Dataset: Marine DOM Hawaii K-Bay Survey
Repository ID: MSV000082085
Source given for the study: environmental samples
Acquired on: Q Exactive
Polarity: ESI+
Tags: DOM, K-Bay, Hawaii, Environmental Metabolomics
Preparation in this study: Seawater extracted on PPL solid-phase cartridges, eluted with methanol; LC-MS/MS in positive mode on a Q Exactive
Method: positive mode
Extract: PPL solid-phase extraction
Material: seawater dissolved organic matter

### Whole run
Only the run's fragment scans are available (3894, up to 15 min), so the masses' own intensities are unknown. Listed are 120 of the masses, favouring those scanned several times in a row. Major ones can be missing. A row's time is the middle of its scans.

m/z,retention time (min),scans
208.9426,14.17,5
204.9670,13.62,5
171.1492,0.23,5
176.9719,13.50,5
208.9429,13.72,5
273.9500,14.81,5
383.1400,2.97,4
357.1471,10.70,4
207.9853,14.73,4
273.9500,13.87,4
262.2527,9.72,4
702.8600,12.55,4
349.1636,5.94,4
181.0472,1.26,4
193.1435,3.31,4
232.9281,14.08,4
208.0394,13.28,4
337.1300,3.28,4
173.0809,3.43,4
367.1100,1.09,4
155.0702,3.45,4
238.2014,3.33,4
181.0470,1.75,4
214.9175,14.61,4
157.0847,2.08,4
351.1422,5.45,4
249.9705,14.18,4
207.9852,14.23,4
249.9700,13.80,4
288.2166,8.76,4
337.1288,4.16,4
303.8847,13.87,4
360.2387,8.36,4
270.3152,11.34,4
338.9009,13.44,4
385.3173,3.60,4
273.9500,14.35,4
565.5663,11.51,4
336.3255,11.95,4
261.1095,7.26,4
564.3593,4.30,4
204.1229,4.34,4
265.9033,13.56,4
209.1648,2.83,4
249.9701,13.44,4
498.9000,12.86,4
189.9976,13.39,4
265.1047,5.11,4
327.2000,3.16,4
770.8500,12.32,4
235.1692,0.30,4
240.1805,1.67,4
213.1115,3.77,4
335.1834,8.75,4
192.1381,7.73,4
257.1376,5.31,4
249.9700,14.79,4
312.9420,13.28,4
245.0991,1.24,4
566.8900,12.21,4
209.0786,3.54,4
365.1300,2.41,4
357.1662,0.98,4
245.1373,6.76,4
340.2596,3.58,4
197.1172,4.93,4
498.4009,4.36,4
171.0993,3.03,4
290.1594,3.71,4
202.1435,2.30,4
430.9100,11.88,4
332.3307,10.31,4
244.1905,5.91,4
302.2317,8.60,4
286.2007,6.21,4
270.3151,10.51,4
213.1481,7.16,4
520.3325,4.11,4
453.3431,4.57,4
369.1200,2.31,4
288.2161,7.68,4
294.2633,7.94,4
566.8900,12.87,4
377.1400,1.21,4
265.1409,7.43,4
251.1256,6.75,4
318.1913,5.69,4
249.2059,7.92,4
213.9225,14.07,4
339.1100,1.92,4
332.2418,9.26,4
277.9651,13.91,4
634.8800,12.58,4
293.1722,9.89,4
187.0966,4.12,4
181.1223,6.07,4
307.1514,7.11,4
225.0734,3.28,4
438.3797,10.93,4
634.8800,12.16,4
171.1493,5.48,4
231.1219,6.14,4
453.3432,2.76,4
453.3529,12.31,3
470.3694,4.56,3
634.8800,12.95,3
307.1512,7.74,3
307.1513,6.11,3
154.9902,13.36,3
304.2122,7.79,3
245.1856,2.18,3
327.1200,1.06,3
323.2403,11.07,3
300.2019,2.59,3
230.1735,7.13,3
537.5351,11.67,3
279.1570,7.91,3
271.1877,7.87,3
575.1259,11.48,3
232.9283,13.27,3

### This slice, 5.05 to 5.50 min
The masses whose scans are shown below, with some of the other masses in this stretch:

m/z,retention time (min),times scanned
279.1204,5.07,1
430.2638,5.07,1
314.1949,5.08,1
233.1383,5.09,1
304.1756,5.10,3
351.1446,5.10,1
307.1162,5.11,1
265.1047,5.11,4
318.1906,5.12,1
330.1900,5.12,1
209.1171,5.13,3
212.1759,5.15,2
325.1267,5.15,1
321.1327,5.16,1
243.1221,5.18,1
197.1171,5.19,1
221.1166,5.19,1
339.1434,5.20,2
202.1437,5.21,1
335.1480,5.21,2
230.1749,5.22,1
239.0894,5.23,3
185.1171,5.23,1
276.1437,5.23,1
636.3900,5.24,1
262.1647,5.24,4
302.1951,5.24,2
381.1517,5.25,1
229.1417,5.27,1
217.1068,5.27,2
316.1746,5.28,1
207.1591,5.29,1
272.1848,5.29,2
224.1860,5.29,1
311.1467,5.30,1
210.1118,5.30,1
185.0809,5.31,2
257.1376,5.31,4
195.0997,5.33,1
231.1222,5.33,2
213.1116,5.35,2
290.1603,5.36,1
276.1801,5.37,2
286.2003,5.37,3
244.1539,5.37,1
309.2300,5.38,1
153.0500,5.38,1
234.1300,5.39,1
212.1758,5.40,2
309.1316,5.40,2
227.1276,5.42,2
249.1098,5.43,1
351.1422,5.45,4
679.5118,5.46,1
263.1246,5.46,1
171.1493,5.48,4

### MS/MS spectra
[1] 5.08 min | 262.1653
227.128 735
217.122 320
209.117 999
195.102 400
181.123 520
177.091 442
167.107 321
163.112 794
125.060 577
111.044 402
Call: Likely formula C12H20O5 ([M+NH4]+, ion C12H24NO5+). Estimated probability 0.99.

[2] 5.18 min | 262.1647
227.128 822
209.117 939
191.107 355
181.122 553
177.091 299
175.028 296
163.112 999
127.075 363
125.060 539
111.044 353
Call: Composition C12H24NO5+; not identified further. Estimated probability 0.99.

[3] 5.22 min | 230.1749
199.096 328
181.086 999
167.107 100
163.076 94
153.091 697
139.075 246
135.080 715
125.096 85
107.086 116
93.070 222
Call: Likely formula C12H20O3 ([M+NH4]+, ion C12H24NO3+). Estimated probability 0.74.

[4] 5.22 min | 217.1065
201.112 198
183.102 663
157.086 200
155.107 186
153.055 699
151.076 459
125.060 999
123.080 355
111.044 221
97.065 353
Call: Likely formula C10H16O5 ([M+H]+, ion C10H17O5+). Estimated probability 0.96.

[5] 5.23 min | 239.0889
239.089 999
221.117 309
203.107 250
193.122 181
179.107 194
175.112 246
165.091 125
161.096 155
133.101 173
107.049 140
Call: Comes out with scan 4, and the two masses fit one molecule, C10H16O5, as [M+H]+ there and [M+Na]+ here. That would make the ion C10H16NaO5+.

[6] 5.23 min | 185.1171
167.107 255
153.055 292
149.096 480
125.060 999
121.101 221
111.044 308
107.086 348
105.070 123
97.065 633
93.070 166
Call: Composition C10H17O3+; not identified further. Estimated probability 1.00.

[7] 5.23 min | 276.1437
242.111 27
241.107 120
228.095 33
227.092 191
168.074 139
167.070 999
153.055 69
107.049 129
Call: Assigned ions: 241.107 C12H17O5+, 227.092 C11H15O5+, 167.070 C9H11O3+, 107.049 C7H7O+. Likely formula C12H18O6 ([M+NH4]+, ion C12H22NO6+). Estimated probability 0.98.

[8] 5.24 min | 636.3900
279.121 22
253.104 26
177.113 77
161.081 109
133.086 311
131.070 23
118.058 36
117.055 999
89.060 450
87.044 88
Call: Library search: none. No confident formula. Fragments with one fitting formula: 117.055 C5H9O3+, 89.060 C4H9O2+, 87.044 C4H7O2+. Commonly read as 89.060 (polyethylene glycol unit), though other structures fit.

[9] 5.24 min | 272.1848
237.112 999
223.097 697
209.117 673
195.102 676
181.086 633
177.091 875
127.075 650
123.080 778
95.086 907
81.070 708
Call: Best ion formula, uncertain: C14H26NO4+. Estimated probability 0.53.

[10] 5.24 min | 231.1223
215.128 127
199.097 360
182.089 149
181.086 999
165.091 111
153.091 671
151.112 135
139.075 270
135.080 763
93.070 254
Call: Likely formula C11H18O5 ([M+H]+, ion C11H19O5+). Estimated probability 0.95.

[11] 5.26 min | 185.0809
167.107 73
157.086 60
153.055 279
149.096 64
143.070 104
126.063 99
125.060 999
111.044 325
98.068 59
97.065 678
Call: Peaks explained: 125.060 C7H9O2+, 111.044 C6H7O2+, 97.065 C6H9O+. Composition C9H13O4+; not identified further. Estimated probability 1.00.

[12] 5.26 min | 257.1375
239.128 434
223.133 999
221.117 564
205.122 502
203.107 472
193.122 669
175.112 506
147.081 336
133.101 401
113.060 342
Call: Best ion formula, uncertain: C13H21O5+. Estimated probability 0.56.

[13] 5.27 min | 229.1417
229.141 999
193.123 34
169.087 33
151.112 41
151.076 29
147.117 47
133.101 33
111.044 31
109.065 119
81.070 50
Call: [M+Na]+ of C10H22O4, probably Triethylene glycol monobutyl ether, CCCCOCCOCCOCCO. Estimated probability 0.80. Class: Organooxygen compounds. This ion alone may not settle the call.

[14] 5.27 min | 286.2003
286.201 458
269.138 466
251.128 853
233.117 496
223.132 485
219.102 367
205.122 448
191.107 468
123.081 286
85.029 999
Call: Composition C15H28NO4+; not identified further. Estimated probability 0.99.

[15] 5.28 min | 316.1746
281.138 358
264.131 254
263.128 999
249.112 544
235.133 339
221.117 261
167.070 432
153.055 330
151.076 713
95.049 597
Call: Likely formula C15H22O6 ([M+NH4]+, ion C15H26NO6+). Estimated probability 0.94.

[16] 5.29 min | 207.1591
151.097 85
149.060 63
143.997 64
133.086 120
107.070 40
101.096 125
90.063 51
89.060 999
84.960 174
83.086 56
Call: [M+H]+ of C10H22O4, probably Triethylene glycol monobutyl ether, CCCCOCCOCCOCCO. Estimated probability 0.84. Class: Organooxygen compounds.
Chance of each structure for C10H22O4 [M+H]+: Triethylene glycol monobutyl ether, CCCCOCCOCCOCCO 0.84; not listed 0.16

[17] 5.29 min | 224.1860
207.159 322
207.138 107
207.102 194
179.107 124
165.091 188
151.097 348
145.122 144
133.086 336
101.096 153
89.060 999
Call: Elutes with scan 16, and together they fit one molecule, C10H22O4, as [M+H]+ there and [M+NH4]+ here. [M+NH4]+ of C10H22O4, probably Triethylene glycol monobutyl ether, CCCCOCCOCCOCCO. Estimated probability 0.85.
Chance of each structure for C10H22O4 [M+NH4]+: Triethylene glycol monobutyl ether, CCCCOCCOCCOCCO 0.85; not listed 0.15

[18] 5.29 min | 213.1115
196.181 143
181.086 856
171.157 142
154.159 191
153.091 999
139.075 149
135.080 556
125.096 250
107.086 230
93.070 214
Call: Appears at about the same time as scan 10, and the two masses fit one molecule, C11H18O5, as [M+H]+ there and [M+H-H2O]+ here. That would make the ion C11H17O4+.

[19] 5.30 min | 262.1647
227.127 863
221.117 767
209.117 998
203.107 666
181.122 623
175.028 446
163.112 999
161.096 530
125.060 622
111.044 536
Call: Composition C12H24NO5+; not identified further. Estimated probability 0.97.

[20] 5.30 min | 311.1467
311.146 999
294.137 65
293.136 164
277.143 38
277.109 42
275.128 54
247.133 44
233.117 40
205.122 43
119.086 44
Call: Best ion formula, uncertain: C14H24NaO6+. Estimated probability 0.81.

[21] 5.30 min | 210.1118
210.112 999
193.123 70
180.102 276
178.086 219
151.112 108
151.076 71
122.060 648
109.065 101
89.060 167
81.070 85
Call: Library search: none. Tentative formulas, best first: C11H16NO3+, score 0.68. The first would be C11H15NO3 as [M+H]+. Assuming C11H16NO3+: assigned ions: 180.102 C10H14NO2+, 178.086 C10H12NO2+, 122.060 C7H8NO+. Neutral losses: CH2O to 180.102, CH4O to 178.086, C5H7NO3 to 81.070.

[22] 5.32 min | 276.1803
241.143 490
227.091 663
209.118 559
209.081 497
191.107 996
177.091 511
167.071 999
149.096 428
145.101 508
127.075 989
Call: Best ion formula, uncertain: C13H26NO5+. Estimated probability 0.53.

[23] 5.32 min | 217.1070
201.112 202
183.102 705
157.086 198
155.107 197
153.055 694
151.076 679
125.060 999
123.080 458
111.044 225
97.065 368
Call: Likely formula C10H16O5 ([M+H]+, ion C10H17O5+). Estimated probability 0.96.

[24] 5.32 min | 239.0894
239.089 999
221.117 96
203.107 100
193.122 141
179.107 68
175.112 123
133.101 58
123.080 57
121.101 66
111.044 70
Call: Comes out with scan 4, and together they fit one molecule, C10H16O5, as [M+H]+ there and [M+Na]+ here. So this ion is probably C10H16NaO5+.

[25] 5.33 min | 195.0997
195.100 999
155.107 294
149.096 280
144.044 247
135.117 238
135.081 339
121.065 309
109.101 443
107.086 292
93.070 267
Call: Best ion formula, uncertain: C9H16NaO3+. This spectrum alone may not be enough to confirm it. Estimated probability 0.73.

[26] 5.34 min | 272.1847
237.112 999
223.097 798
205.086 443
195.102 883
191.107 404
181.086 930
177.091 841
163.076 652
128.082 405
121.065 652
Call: Best ion formula, uncertain: C14H26NO4+. Estimated probability 0.53.

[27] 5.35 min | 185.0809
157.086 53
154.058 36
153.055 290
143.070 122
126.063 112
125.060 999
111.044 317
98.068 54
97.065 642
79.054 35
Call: Composition C9H13O4+; not identified further. Estimated probability 1.00.

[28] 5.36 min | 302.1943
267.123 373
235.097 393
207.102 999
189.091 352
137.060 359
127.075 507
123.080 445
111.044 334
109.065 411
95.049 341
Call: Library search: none. No confident formula.

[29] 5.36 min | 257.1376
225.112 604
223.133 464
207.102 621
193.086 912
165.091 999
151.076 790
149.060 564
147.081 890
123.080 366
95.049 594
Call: Likely formula C13H20O5 ([M+H]+, ion C13H21O5+). Estimated probability 0.81.

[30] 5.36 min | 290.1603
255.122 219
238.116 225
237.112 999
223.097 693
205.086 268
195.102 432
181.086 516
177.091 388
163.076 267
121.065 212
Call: Likely formula C13H20O6 ([M+NH4]+, ion C13H24NO6+). Estimated probability 0.95.

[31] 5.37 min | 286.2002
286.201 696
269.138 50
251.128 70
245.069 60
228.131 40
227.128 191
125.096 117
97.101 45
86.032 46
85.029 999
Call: Level 3: CAR 8:1 | C15H27NO4 | [M+H]+.

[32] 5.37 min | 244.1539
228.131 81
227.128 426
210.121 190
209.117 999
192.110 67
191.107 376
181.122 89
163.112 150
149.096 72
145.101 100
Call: Composition C12H22NO4+; not identified further. Estimated probability 1.00.

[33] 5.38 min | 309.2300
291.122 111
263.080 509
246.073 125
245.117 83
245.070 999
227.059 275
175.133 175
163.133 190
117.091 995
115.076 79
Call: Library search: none. No confident formula.

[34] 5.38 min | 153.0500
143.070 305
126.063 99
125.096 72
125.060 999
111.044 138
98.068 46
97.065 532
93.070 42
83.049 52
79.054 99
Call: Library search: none. No confident formula. Fragments with one fitting formula: 79.054 C6H7+.

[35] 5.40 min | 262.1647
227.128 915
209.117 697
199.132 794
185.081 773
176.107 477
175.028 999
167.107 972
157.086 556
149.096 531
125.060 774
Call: Assigned ions: 227.128 C12H19O4+, 199.132 C11H19O3+, 167.107 C10H15O2+. Best ion formula, uncertain: C12H24NO5+. Estimated probability 0.81.

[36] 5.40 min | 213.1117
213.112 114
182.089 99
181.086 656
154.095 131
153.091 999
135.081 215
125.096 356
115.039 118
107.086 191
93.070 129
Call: Appears at about the same time as scan 10, and together they fit one molecule, C11H18O5, as [M+H]+ there and [M+H-H2O]+ here. The ion is then C11H17O4+.

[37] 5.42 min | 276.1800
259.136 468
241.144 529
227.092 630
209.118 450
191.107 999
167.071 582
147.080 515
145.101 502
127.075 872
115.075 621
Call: Peaks explained: 241.144 C13H21O4+, 191.107 C12H15O2+, 147.080 C10H11O+, 145.101 C11H13+, 127.075 C7H11O2+, 115.075 C6H11O2+. Best ion formula, uncertain: C13H26NO5+. Estimated probability 0.53.

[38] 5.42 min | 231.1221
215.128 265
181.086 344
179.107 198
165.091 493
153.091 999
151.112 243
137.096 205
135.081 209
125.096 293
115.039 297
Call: Best ion formula, uncertain: C11H19O5+. Estimated probability 0.89.

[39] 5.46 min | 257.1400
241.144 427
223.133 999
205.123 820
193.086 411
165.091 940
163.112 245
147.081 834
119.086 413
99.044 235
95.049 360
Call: Best ion formula, uncertain: C13H21O5+. This scan alone may not settle the call. Estimated probability 0.61.

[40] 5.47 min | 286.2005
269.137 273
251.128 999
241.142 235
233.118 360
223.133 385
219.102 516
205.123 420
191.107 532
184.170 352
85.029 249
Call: Best ion formula, uncertain: C15H28NO4+. Estimated probability 0.56.

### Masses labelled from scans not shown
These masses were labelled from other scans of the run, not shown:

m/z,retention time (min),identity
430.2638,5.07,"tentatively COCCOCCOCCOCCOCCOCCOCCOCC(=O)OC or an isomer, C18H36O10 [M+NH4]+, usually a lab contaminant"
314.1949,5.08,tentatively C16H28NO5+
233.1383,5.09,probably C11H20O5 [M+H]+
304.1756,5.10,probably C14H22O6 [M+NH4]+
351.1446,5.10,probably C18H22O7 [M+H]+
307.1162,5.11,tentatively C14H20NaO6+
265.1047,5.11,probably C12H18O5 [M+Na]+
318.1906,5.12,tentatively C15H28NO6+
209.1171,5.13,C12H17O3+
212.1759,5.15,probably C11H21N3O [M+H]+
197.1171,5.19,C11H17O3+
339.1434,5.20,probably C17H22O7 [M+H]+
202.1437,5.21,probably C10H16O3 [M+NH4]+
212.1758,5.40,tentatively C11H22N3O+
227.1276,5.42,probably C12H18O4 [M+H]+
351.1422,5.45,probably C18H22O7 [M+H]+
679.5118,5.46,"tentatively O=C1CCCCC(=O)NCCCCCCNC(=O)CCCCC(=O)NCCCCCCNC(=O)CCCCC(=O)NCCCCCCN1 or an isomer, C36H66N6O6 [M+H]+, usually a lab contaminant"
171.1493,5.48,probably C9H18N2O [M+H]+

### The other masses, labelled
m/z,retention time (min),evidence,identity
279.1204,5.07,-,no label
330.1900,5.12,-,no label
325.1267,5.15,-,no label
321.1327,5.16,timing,probably [M+H-H2O]+ of the molecule that gives 339.1434 (C17H22O7)
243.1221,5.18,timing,probably [M+H]+ of the molecule that gives 265.1047 (C12H18O5)
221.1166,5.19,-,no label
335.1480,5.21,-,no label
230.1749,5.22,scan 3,probably C12H20O3 [M+NH4]+
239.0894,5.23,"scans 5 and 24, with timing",probably [M+Na]+ of the molecule that gives 217.1068 (C10H16O5)
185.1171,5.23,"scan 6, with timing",probably [M+H]+ of the molecule that gives 202.1437 (C10H16O3)
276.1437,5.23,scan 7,probably C12H18O6 [M+NH4]+
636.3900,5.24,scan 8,no label
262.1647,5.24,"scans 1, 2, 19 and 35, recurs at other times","probably C12H20O5 [M+NH4]+ (perhaps background, or a peak's tail)"
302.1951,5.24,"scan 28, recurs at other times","no label (perhaps background, or a peak's tail)"
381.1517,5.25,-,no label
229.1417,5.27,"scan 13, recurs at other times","likely Triethylene glycol monobutyl ether, C10H22O4 [M+Na]+, usually a lab contaminant (perhaps background, or a peak's tail)"
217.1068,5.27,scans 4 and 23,probably C10H16O5 [M+H]+
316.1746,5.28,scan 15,probably C15H22O6 [M+NH4]+
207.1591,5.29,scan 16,"likely Triethylene glycol monobutyl ether, C10H22O4 [M+H]+, usually a lab contaminant"
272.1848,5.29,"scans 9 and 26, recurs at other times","tentatively C14H26NO4+ (perhaps background, or a peak's tail)"
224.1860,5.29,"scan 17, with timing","probably [M+NH4]+ of the molecule that gives 207.1591 (likely Triethylene glycol monobutyl ether), usually a lab contaminant"
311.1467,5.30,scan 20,tentatively C14H24NaO6+
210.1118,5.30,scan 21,no label
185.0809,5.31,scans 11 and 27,C9H13O4+
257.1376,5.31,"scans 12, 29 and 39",probably C13H20O5 [M+H]+
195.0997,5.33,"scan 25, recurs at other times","tentatively C9H16NaO3+ (perhaps background, or a peak's tail)"
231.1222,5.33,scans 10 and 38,probably C11H18O5 [M+H]+
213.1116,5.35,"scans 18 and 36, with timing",probably [M+H-H2O]+ of the molecule that gives 231.1222 (C11H18O5)
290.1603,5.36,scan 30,probably C13H20O6 [M+NH4]+
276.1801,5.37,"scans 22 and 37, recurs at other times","tentatively C13H26NO5+ (perhaps background, or a peak's tail)"
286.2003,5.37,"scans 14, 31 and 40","CAR 8:1, C15H27NO4 [M+H]+"
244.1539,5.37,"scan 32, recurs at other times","C12H22NO4+ (perhaps background, or a peak's tail)"
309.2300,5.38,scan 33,no label
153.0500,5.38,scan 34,no label
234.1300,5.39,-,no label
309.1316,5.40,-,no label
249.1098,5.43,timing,probably [M+Na]+ of the molecule that gives 227.1276 (C12H18O4)
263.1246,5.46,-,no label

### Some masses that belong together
- At 5.11 min, 2 masses probably come from one molecule, C12H18O5: 265.1047 [M+Na]+ and 243.1221 [M+H]+.
- At 5.20 min, 2 masses probably come from one molecule, C17H22O7: 339.1434 [M+H]+ and 321.1327 [M+H-H2O]+.
- At 5.21 min, 2 masses probably come from one molecule, C10H16O3: 202.1437 [M+NH4]+ and 185.1171 [M+H]+.
- At 5.27 min, 2 masses probably come from one molecule, C10H16O5: 217.1068 [M+H]+ and 239.0894 [M+Na]+.
- At 5.29 min, 2 masses probably come from one molecule, likely Triethylene glycol monobutyl ether (C10H22O4), usually a lab contaminant: 207.1591 [M+H]+ and 224.1860 [M+NH4]+.
- At 5.33 min, 2 masses probably come from one molecule, C11H18O5: 231.1222 [M+H]+ and 213.1116 [M+H-H2O]+.
- At 5.42 min, 2 masses probably come from one molecule, C12H18O4: 227.1276 [M+H]+ and 249.1098 [M+Na]+.